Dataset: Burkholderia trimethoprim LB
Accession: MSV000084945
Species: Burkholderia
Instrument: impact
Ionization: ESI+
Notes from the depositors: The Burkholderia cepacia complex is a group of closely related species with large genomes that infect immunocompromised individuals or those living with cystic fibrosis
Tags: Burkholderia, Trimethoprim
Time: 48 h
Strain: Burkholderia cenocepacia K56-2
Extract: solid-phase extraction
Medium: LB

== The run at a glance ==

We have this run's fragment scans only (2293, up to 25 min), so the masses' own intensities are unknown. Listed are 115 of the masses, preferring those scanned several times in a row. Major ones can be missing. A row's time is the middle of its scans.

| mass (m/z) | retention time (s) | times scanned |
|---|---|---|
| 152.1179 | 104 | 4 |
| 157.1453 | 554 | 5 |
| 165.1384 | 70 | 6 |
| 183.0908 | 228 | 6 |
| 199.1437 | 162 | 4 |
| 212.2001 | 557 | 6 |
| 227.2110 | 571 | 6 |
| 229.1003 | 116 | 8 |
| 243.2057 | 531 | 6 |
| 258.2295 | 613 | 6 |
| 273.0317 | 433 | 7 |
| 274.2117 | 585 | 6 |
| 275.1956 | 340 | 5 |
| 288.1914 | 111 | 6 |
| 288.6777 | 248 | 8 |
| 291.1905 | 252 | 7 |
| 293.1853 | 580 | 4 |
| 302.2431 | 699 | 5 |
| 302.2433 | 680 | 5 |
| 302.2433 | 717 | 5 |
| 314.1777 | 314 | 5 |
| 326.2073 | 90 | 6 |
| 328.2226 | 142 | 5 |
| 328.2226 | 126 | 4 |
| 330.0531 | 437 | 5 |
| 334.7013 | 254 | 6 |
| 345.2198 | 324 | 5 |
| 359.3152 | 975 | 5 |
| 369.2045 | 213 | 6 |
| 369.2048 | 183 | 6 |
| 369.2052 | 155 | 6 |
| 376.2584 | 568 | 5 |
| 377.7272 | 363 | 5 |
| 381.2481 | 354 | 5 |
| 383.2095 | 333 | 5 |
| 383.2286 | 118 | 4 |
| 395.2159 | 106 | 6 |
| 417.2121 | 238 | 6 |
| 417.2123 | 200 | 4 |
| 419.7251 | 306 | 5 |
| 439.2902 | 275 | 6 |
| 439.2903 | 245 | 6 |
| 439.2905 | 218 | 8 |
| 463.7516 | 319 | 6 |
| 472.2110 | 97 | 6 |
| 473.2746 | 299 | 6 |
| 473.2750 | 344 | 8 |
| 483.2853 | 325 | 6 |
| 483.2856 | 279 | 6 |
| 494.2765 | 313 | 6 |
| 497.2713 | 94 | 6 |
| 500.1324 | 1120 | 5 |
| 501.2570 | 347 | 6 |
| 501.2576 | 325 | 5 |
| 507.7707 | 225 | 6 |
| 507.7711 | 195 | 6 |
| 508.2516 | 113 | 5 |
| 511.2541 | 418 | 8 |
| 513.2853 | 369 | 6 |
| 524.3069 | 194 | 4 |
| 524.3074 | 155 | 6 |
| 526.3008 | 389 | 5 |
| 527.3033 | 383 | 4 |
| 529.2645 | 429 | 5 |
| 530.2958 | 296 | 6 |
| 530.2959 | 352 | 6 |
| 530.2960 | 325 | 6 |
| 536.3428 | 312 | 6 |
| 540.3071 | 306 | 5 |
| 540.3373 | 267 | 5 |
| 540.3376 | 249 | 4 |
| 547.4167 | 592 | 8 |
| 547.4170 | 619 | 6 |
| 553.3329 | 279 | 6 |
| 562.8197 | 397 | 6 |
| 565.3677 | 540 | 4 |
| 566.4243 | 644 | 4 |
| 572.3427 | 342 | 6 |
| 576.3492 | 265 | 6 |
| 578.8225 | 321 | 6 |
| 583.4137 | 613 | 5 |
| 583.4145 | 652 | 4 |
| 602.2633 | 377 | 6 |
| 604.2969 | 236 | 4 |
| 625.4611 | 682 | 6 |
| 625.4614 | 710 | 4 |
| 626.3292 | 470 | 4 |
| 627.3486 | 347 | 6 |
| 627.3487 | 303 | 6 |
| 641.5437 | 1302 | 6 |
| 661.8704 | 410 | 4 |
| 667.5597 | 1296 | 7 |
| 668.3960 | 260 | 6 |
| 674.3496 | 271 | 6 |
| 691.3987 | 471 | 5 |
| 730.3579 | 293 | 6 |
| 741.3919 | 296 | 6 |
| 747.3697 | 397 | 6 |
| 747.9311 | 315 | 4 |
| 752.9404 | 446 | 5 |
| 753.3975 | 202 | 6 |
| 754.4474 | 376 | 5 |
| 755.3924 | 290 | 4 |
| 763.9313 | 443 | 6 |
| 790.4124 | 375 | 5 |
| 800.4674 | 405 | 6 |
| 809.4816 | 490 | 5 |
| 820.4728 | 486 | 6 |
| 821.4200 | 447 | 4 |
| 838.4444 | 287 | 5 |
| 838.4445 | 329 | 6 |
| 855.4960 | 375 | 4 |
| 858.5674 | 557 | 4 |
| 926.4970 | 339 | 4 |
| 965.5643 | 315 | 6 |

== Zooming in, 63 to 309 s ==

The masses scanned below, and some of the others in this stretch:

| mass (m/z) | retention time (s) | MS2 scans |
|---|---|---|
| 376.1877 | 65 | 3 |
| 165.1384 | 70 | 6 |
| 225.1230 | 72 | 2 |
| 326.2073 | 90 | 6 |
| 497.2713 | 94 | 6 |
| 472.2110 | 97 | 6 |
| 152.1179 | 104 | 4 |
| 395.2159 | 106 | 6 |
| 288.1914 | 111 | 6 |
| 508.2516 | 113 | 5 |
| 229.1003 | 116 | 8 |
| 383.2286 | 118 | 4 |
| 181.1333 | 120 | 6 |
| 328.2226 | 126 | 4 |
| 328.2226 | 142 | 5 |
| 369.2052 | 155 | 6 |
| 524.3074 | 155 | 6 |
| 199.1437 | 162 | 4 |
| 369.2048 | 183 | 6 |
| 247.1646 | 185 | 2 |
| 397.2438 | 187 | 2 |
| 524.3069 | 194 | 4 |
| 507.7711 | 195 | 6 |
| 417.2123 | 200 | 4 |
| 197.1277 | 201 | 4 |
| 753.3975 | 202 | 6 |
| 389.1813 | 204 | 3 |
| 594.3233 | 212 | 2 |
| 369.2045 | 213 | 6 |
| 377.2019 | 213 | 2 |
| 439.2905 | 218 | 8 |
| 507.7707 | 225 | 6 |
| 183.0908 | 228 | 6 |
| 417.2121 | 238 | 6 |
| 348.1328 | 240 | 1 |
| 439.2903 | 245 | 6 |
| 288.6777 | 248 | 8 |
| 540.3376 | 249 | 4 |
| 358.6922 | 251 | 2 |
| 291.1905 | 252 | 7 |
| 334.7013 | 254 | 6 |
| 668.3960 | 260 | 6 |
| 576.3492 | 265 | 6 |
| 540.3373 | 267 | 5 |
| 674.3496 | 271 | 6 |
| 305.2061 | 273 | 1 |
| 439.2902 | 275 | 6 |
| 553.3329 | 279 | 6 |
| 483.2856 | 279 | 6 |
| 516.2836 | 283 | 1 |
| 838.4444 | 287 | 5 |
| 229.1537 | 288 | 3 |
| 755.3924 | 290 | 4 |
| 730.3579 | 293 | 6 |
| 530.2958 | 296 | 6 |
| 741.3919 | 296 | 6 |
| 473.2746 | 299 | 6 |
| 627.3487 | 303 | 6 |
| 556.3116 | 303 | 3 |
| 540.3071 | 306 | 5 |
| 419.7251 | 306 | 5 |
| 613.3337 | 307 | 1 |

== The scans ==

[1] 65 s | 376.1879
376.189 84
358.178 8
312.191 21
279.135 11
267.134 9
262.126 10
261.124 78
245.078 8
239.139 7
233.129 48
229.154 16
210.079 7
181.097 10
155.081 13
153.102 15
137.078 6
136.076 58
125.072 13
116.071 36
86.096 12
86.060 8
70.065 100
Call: Fragments with one fitting formula: 153.102 C8H13N2O+, 136.076 C8H10NO+, 116.071 C5H10NO2+, 86.096 C5H12N+, 86.060 C4H8NO+, 70.065 C4H8N+. Commonly read as 136.076 (tyrosine immonium), 70.065 (proline immonium), though other structures fit. No confident formula. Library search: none.

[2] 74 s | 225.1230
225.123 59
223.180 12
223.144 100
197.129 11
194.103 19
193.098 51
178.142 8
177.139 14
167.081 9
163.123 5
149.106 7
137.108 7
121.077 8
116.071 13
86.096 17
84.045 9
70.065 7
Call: Tentative composition C11H17N2O3+. Another ion of the same compound would help confirm this.

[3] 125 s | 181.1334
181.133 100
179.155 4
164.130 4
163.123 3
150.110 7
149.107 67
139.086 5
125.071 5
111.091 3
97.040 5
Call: Ion C10H17N2O+, likely [M+H]+ of C10H16N2O; structure open.
Fragment ions: m/z 181.133 C10H17N2O+ (precursor) | m/z 149.107 C9H13N2+ (CH4O lost) | m/z 139.086 C7H11N2O+ (C3H6 lost) | m/z 125.071 C6H9N2O+ (C4H8 lost) | m/z 111.091 C6H11N2+ (C4H6O lost) | m/z 97.040 C4H5N2O+ (C6H12 lost)

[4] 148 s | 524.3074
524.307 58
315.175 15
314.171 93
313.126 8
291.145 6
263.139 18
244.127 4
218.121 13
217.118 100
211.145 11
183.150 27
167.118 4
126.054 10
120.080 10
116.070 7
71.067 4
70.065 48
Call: Ion C25H42N5O7+, likely [M+H]+ of C25H41N5O7; structure open. Class: Polypeptides.
Fragment ions: m/z 524.307 C25H42N5O7+ (precursor) | m/z 314.171 C14H24N3O5+ | m/z 313.126 C15H21O7+ | m/z 263.139 C14H19N2O3+ | m/z 244.127 C10H18N3O4+ | m/z 217.118 C9H17N2O4+ | m/z 167.118 C9H15N2O+ | m/z 126.054 C6H8NO2+ | m/z 120.080 C8H10N+ | m/z 116.070 C5H10NO2+ | m/z 70.065 C4H8N+
Chance of each structure for C25H41N5O7 [M+H]+: CCC(C)C(NC(=O)C1CCCN1)C(=O)N1CCCC1C(=O)N1CCCC1C(=O)NC(C(=O)O)C(C)O (in silico): 13% | none of these: 87%

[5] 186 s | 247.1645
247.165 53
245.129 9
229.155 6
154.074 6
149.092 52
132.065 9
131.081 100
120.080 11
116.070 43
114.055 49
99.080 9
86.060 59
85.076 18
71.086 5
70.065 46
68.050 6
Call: Ion C11H23N2O4+, likely [M+H]+ of C11H22N2O4; structure open.
Fragment ions: m/z 247.165 C11H23N2O4+ (precursor) | m/z 149.092 C5H13N2O3+ (C6H10O lost) | m/z 132.065 C5H10NO3+ | m/z 131.081 C5H11N2O2+ | m/z 120.080 C8H10N+ | m/z 116.070 C5H10NO2+ | m/z 114.055 C5H8NO2+ | m/z 99.080 C6H11O+ | m/z 86.060 C4H8NO+ | m/z 85.076 C4H9N2+ | m/z 71.086 C5H11+ | m/z 70.065 C4H8N+ | m/z 68.050 C4H6N+
Chance of each structure for C11H22N2O4 [M+H]+: 2-amino-5-[hexanoyl(hydroxy)amino]pentanoic acid, CCCCCC(=O)N(O)CCCC(N)C(=O)O: 19% | none of these: 81%

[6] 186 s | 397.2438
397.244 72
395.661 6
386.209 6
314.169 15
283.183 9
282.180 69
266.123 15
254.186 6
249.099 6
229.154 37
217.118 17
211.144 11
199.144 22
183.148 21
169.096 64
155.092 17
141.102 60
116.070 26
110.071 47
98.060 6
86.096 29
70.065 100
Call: Ion C19H33N4O5+, likely [M+H]+ of C19H32N4O5; structure open. Class: Polypeptides.
Fragment ions: m/z 397.244 C19H33N4O5+ (precursor) | m/z 314.169 C14H24N3O5+ (C5H9N lost) | m/z 282.180 C14H24N3O3+ | m/z 254.186 C13H24N3O2+ | m/z 229.154 C11H21N2O3+ | m/z 217.118 C9H17N2O4+ | m/z 211.144 C11H19N2O2+ | m/z 199.144 C10H19N2O2+ | m/z 183.148 C10H19N2O+ | m/z 169.096 C8H13N2O2+ | m/z 155.092 C6H11N4O+ | m/z 141.102 C7H13N2O+ | m/z 116.070 C5H10NO2+ | m/z 110.071 C5H8N3+ | m/z 98.060 C5H8NO+ | m/z 86.096 C5H12N+ | m/z 70.065 C4H8N+
Chance of each structure for C19H32N4O5 [M+H]+: CC(C)CC(NC(=O)C1CCCN1C(=O)C(C)N)C(=O)N1CCCC1C(=O)O (in silico): 9% | CCC(C)C(NC(=O)C1CCCN1C(=O)C(C)N)C(=O)N1CCCC1C(=O)O (in silico): 6% | none of these: 85%

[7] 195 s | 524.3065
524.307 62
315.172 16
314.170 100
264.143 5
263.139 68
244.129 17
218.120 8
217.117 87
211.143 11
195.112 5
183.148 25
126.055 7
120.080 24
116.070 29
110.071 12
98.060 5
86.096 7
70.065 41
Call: Ion C25H42N5O7+, likely [M+H]+ of C25H41N5O7; structure open. Class: Polypeptides.
Fragment ions: m/z 524.307 C25H42N5O7+ (precursor) | m/z 314.170 C14H24N3O5+ | m/z 263.139 C14H19N2O3+ | m/z 244.129 C10H18N3O4+ | m/z 217.117 C9H17N2O4+ | m/z 211.143 C11H19N2O2+ | m/z 195.112 C10H15N2O2+ | m/z 183.148 C10H19N2O+ | m/z 126.055 C6H8NO2+ | m/z 120.080 C8H10N+ | m/z 116.070 C5H10NO2+ | m/z 110.071 C5H8N3+ | m/z 98.060 C5H8NO+ | m/z 86.096 C5H12N+ | m/z 70.065 C4H8N+
Chance of each structure for C25H41N5O7 [M+H]+: CCC(C)C(NC(=O)C1CCCN1)C(=O)N1CCCC1C(=O)N1CCCC1C(=O)NC(C(=O)O)C(C)O (in silico): 15% | CC(C)CC(NC(=O)C1CCCN1)C(=O)N1CCCC1C(=O)N1CCCC1C(=O)NC(C(=O)O)C(C)O (in silico): 4% | none of these: 81%

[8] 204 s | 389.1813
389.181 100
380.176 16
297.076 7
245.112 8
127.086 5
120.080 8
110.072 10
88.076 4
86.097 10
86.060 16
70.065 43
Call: Fragments with one fitting formula: 127.086 C6H11N2O+, 120.080 C8H10N+, 88.076 C4H10NO+, 86.097 C5H12N+, 86.060 C4H8NO+, 70.065 C4H8N+. Commonly read as 120.080 (phenylalanine immonium), 86.097 (leucine or isoleucine immonium), 70.065 (proline immonium), though other structures fit. No confident formula. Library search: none.

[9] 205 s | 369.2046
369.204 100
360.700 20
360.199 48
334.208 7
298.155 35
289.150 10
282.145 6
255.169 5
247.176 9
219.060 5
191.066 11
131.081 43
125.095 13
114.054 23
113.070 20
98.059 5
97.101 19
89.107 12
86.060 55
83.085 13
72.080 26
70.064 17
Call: Fragments with one fitting formula: 131.081 C5H11N2O2+, 114.054 C5H8NO2+, 113.070 C5H9N2O+, 97.101 C7H13+, 89.107 C4H13N2+, 86.060 C4H8NO+, 83.085 C6H11+, 72.080 C4H10N+, 70.064 C4H8N+. Commonly read as 70.064 (proline immonium), though other structures fit. No confident formula. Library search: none.

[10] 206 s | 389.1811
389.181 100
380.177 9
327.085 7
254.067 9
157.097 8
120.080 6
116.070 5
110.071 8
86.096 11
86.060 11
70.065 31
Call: Fragments with one fitting formula: 120.080 C8H10N+, 116.070 C5H10NO2+, 110.071 C5H8N3+, 86.096 C5H12N+, 86.060 C4H8NO+, 70.065 C4H8N+. Commonly read as 120.080 (phenylalanine immonium), 110.071 (histidine immonium), 86.096 (leucine or isoleucine immonium), though other structures fit. Candidate ion formulas, none certain: C19H25N4O5+ 0.39. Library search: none.

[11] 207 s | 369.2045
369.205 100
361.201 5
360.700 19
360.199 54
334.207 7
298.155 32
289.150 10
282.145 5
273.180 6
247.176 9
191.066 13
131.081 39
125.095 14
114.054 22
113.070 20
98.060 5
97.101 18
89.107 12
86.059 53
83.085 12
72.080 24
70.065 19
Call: Fragments with one fitting formula: 131.081 C5H11N2O2+, 114.054 C5H8NO2+, 113.070 C5H9N2O+, 98.060 C5H8NO+, 97.101 C7H13+, 89.107 C4H13N2+, 86.059 C4H8NO+, 83.085 C6H11+, 72.080 C4H10N+, 70.065 C4H8N+. Commonly read as 70.065 (proline immonium), though other structures fit. No confident formula. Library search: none.

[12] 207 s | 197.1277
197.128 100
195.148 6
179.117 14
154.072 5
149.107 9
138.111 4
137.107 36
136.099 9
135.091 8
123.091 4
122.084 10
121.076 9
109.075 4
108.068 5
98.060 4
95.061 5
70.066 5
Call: The ion is C10H17N2O2+.
Fragment ions: m/z 197.128 C10H17N2O2+ (precursor) | m/z 179.117 C10H15N2O+ (H2O lost) | m/z 149.107 C9H13N2+ (CH4O2 lost) | m/z 137.107 C8H13N2+ (C2H4O2 lost) | m/z 136.099 C8H12N2+• | m/z 135.091 C8H11N2+ (C2H6O2 lost) | m/z 123.091 C7H11N2+ (C3H6O2 lost) | m/z 122.084 C7H10N2+• | m/z 109.075 C6H9N2+ (C4H8O2 lost) | m/z 108.068 C6H8N2+• | m/z 98.060 C5H8NO+ (C5H9NO lost) | m/z 95.061 C5H7N2+ | m/z 70.066 C4H8N+

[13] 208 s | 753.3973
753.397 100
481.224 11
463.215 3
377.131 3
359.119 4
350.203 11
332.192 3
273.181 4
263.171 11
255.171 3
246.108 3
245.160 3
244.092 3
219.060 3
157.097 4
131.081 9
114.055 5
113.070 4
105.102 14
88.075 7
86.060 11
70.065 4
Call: Fragments with one fitting formula: 114.055 C5H8NO2+, 113.070 C5H9N2O+, 105.102 C4H13N2O+, 88.075 C4H10NO+, 86.060 C4H8NO+, 70.065 C4H8N+. Commonly read as 70.065 (proline immonium), though other structures fit. No confident formula. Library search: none.

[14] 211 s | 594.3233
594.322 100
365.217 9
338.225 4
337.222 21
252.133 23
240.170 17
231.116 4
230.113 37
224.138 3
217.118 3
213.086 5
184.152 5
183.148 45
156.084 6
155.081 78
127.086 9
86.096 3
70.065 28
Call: Tentatively CCC(C)C(NC(=O)C1CCCN1C(=O)CNC(=O)C1CCCN1)C(=O)N1CCCC1C(=O)NC(CC(N)=O)C(=O)O or a related isomer (C27H43N7O8, [M+H]+).
Fragment ions: m/z 594.322 C27H44N7O8+ (precursor) | m/z 252.133 C12H18N3O3+ | m/z 240.170 C12H22N3O2+ | m/z 224.138 C11H18N3O2+ | m/z 183.148 C10H19N2O+ | m/z 155.081 C7H11N2O2+ | m/z 127.086 C6H11N2O+ | m/z 86.096 C5H12N+ | m/z 70.065 C4H8N+

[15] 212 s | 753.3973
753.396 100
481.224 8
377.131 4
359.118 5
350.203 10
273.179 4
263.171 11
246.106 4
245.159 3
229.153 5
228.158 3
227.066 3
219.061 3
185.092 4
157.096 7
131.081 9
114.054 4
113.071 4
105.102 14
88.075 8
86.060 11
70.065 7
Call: Fragments with one fitting formula: 131.081 C5H11N2O2+, 114.054 C5H8NO2+, 113.071 C5H9N2O+, 105.102 C4H13N2O+, 88.075 C4H10NO+, 86.060 C4H8NO+, 70.065 C4H8N+. Commonly read as 70.065 (proline immonium), though other structures fit. No confident formula. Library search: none.

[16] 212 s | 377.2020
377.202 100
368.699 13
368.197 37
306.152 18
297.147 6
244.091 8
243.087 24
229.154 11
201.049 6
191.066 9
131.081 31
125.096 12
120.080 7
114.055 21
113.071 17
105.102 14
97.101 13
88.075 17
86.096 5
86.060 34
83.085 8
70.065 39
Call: Fragments with one fitting formula: 131.081 C5H11N2O2+, 125.096 C8H13O+, 120.080 C8H10N+, 114.055 C5H8NO2+, 113.071 C5H9N2O+, 105.102 C4H13N2O+, 97.101 C7H13+, 88.075 C4H10NO+, 86.096 C5H12N+, 86.060 C4H8NO+, 83.085 C6H11+, 70.065 C4H8N+. Commonly read as 120.080 (phenylalanine immonium), 70.065 (proline immonium), though other structures fit. No confident formula. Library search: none.

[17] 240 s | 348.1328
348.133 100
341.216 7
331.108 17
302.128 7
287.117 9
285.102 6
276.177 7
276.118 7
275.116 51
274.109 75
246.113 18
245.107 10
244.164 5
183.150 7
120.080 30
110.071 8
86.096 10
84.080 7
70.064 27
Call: Ion C20H18N3O3+, likely [M+H]+ of C20H17N3O3; structure open. Class: Carboxylic acids and derivatives.
Fragment ions: m/z 348.133 C20H18N3O3+ (precursor) | m/z 302.128 C19H16N3O+ (CH2O2 lost) | m/z 287.117 C19H15N2O+ (CH3NO2 lost) | m/z 285.102 C19H13N2O+ (CH5NO2 lost) | m/z 275.116 C18H15N2O+ (C2H3NO2 lost) | m/z 274.109 C18H14N2O+• | m/z 245.107 C17H13N2+ | m/z 120.080 C8H10N+ | m/z 110.071 C5H8N3+ | m/z 84.080 C5H10N+ | m/z 70.064 C4H8N+

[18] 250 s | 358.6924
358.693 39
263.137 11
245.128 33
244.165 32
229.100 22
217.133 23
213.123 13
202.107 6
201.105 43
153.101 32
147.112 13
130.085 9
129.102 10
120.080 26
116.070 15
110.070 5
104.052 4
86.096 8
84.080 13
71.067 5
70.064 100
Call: Fragments with one fitting formula: 120.080 C8H10N+, 116.070 C5H10NO2+, 86.096 C5H12N+, 84.080 C5H10N+, 70.064 C4H8N+. Commonly read as 120.080 (phenylalanine immonium), 70.064 (proline immonium), though other structures fit. No confident formula. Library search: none.

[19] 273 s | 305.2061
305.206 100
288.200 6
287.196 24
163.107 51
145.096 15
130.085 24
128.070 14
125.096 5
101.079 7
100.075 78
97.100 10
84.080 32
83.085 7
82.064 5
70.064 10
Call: Ion C14H29N2O5+, likely [M+H]+ of C14H28N2O5; structure open. Class: Carboxylic acids and derivatives.
Fragment ions: m/z 305.206 C14H29N2O5+ (precursor) | m/z 287.196 C14H27N2O4+ (H2O lost) | m/z 163.107 C6H15N2O3+ | m/z 145.096 C6H13N2O2+ | m/z 130.085 C6H12NO2+ | m/z 128.070 C6H10NO2+ | m/z 125.096 C8H13O+ | m/z 100.075 C5H10NO+ | m/z 97.100 C7H13+ | m/z 84.080 C5H10N+ | m/z 83.085 C6H11+ | m/z 82.064 C5H8N+ | m/z 70.064 C4H8N+

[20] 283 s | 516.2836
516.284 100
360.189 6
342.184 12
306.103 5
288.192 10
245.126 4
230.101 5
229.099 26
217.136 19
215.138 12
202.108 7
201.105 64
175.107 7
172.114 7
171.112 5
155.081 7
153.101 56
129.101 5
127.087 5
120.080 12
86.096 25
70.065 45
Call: Ion C23H42N5O6S+, likely [M+H]+ of C23H41N5O6S; structure open. Class: Polypeptides.
Fragment ions: m/z 516.284 C23H42N5O6S+ (precursor) | m/z 360.189 C11H30N5O6S+ | m/z 342.184 C16H28N3O3S+ | m/z 245.126 C14H17N2O2+ | m/z 217.136 C10H21N2OS+ | m/z 215.138 C10H19N2O3+ | m/z 201.105 C9H17N2OS+ | m/z 175.107 C7H15N2O3+ | m/z 172.114 C9H18NS+ | m/z 171.112 C8H15N2O2+ | m/z 155.081 C7H11N2O2+ | m/z 153.101 C8H13N2O+ | m/z 129.101 C6H13N2O+ | m/z 127.087 C6H11N2O+ | m/z 120.080 C8H10N+ | m/z 86.096 C5H12N+ | m/z 70.065 C4H8N+
Chance of each structure for C23H41N5O6S [M+H]+: CSCCC(NC(=O)C1CCCN1)C(=O)NC(CC(C)C)C(=O)NCC(=O)NC(C(=O)O)C(C)C (in silico): 13% | CCC(C)C(NC(=O)C(CCSC)NC(=O)C1CCCN1)C(=O)NCC(=O)NC(C(=O)O)C(C)C (in silico): 3% | none of these: 84%

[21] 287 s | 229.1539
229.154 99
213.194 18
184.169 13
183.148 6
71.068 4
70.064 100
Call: The ion is C11H21N2O3+. Possibly formed in the source.
Fragment ions: m/z 229.154 C11H21N2O3+ (precursor) | m/z 183.148 C10H19N2O+ (CH2O2 lost) | m/z 70.064 C4H8N+

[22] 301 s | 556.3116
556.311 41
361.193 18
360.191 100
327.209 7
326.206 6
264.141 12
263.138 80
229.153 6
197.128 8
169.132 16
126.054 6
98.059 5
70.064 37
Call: Ion C29H42N5O6+, likely [M+H]+ of C29H41N5O6; structure open.
Fragment ions: m/z 556.311 C29H42N5O6+ (precursor) | m/z 360.191 C19H26N3O4+ | m/z 327.209 C25H27+ | m/z 326.206 C16H28N3O4+ | m/z 263.138 C14H19N2O3+ | m/z 229.153 C11H21N2O3+ | m/z 197.128 C10H17N2O2+ | m/z 169.132 C9H17N2O+ | m/z 126.054 C6H8NO2+ | m/z 98.059 C5H8NO+ | m/z 70.064 C4H8N+
Chance of each structure for C29H41N5O6 [M+H]+: CC(C)C(NC(=O)C1CCCN1)C(=O)N1CCCC1C(=O)N1CCCC1C(=O)NC(Cc1ccccc1)C(=O)O (in silico): 16% | CC(C)C(N)C(=O)N1CCCC1C(=O)N1CCCC1C(=O)N1CCCC1C(=O)NC(Cc1ccccc1)C(=O)O (in silico): 5% | none of these: 79%

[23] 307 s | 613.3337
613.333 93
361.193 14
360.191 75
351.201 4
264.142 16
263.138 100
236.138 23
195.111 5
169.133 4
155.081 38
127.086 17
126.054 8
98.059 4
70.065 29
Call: Ion C31H45N6O7+, likely [M+H]+ of C31H44N6O7; structure open. Class: Polypeptides.
Fragment ions: m/z 613.333 C31H45N6O7+ (precursor) | m/z 360.191 C19H26N3O4+ | m/z 351.201 C17H27N4O4+ | m/z 263.138 C14H19N2O3+ | m/z 236.138 C12H18N3O2+ | m/z 195.111 C10H15N2O2+ | m/z 169.133 C9H17N2O+ | m/z 155.081 C7H11N2O2+ | m/z 127.086 C6H11N2O+ | m/z 126.054 C6H8NO2+ | m/z 98.059 C5H8NO+ | m/z 70.065 C4H8N+
Chance of each structure for C31H44N6O7 [M+H]+: CC(C)C(NC(=O)C1CCCN1C(=O)CN)C(=O)N1CCCC1C(=O)N1CCCC1C(=O)NC(Cc1ccccc1)C(=O)O (in silico): 21% | none of these: 79%

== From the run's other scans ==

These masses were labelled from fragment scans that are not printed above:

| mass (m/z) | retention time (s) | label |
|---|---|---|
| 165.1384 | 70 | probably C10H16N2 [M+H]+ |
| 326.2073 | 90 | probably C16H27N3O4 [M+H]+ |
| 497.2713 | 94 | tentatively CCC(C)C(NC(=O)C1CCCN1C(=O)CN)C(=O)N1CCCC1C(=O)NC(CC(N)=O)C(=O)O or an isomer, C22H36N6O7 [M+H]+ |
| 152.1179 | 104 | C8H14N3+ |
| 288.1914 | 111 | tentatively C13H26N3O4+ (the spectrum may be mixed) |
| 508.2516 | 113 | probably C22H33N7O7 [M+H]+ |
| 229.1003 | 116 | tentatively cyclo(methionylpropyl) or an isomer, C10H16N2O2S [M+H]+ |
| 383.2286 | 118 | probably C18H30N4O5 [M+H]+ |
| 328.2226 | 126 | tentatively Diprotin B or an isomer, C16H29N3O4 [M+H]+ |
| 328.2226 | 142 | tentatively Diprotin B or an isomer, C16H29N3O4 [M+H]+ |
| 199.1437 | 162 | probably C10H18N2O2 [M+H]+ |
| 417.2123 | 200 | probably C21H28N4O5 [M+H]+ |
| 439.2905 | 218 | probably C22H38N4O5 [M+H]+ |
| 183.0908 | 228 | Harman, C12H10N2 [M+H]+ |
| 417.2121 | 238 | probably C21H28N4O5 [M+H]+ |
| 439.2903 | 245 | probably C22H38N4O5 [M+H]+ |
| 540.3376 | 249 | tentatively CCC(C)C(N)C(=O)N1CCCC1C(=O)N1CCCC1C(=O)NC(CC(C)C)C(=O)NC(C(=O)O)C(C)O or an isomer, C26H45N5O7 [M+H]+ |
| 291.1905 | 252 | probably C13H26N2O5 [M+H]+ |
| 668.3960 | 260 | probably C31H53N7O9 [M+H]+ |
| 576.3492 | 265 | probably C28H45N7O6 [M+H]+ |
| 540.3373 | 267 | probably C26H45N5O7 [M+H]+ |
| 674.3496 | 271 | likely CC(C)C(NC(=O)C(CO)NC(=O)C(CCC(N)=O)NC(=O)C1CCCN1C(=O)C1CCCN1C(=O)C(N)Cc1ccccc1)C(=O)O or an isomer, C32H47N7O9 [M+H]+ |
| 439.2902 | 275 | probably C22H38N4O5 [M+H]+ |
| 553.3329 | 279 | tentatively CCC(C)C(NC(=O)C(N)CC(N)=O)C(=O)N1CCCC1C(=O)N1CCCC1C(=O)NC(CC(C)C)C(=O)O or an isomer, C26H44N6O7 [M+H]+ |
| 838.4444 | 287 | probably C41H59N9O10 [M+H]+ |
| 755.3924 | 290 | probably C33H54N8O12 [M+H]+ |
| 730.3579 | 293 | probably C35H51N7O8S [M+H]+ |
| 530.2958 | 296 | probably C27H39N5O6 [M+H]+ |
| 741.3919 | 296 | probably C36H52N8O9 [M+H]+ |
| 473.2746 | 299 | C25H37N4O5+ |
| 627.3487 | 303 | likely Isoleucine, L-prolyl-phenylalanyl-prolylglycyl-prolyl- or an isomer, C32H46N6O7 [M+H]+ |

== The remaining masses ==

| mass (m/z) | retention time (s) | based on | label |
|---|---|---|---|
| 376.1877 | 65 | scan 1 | no label |
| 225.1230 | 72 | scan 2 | tentatively C11H17N2O3+ |
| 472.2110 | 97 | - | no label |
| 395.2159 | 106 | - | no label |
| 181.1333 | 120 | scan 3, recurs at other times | probably C10H16N2O [M+H]+ (perhaps background, or a peak's tail) |
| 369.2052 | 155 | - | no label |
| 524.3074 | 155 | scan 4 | probably C25H41N5O7 [M+H]+ |
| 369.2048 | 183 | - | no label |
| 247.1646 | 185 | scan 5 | probably C11H22N2O4 [M+H]+ |
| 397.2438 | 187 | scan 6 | probably C19H32N4O5 [M+H]+ |
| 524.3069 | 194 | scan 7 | probably C25H41N5O7 [M+H]+ |
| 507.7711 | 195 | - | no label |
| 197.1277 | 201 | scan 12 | C10H17N2O2+ |
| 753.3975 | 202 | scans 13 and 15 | no label |
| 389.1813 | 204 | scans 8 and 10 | no label |
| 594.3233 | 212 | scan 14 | tentatively CCC(C)C(NC(=O)C1CCCN1C(=O)CNC(=O)C1CCCN1)C(=O)N1CCCC1C(=O)NC(CC(N)=O)C(=O)O or an isomer, C27H43N7O8 [M+H]+ |
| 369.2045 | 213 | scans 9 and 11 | no label |
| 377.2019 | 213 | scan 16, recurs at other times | no label (perhaps background, or a peak's tail) |
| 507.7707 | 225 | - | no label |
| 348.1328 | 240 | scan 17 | probably C20H17N3O3 [M+H]+ |
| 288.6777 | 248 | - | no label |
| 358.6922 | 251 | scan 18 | no label |
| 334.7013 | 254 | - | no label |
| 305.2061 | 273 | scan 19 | probably C14H28N2O5 [M+H]+ |
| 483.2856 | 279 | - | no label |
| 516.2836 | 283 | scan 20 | probably C23H41N5O6S [M+H]+ |
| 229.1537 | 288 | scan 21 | C11H21N2O3+ |
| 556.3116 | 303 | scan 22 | probably C29H41N5O6 [M+H]+ |
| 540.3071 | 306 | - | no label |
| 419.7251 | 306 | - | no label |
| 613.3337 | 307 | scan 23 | probably C31H44N6O7 [M+H]+ |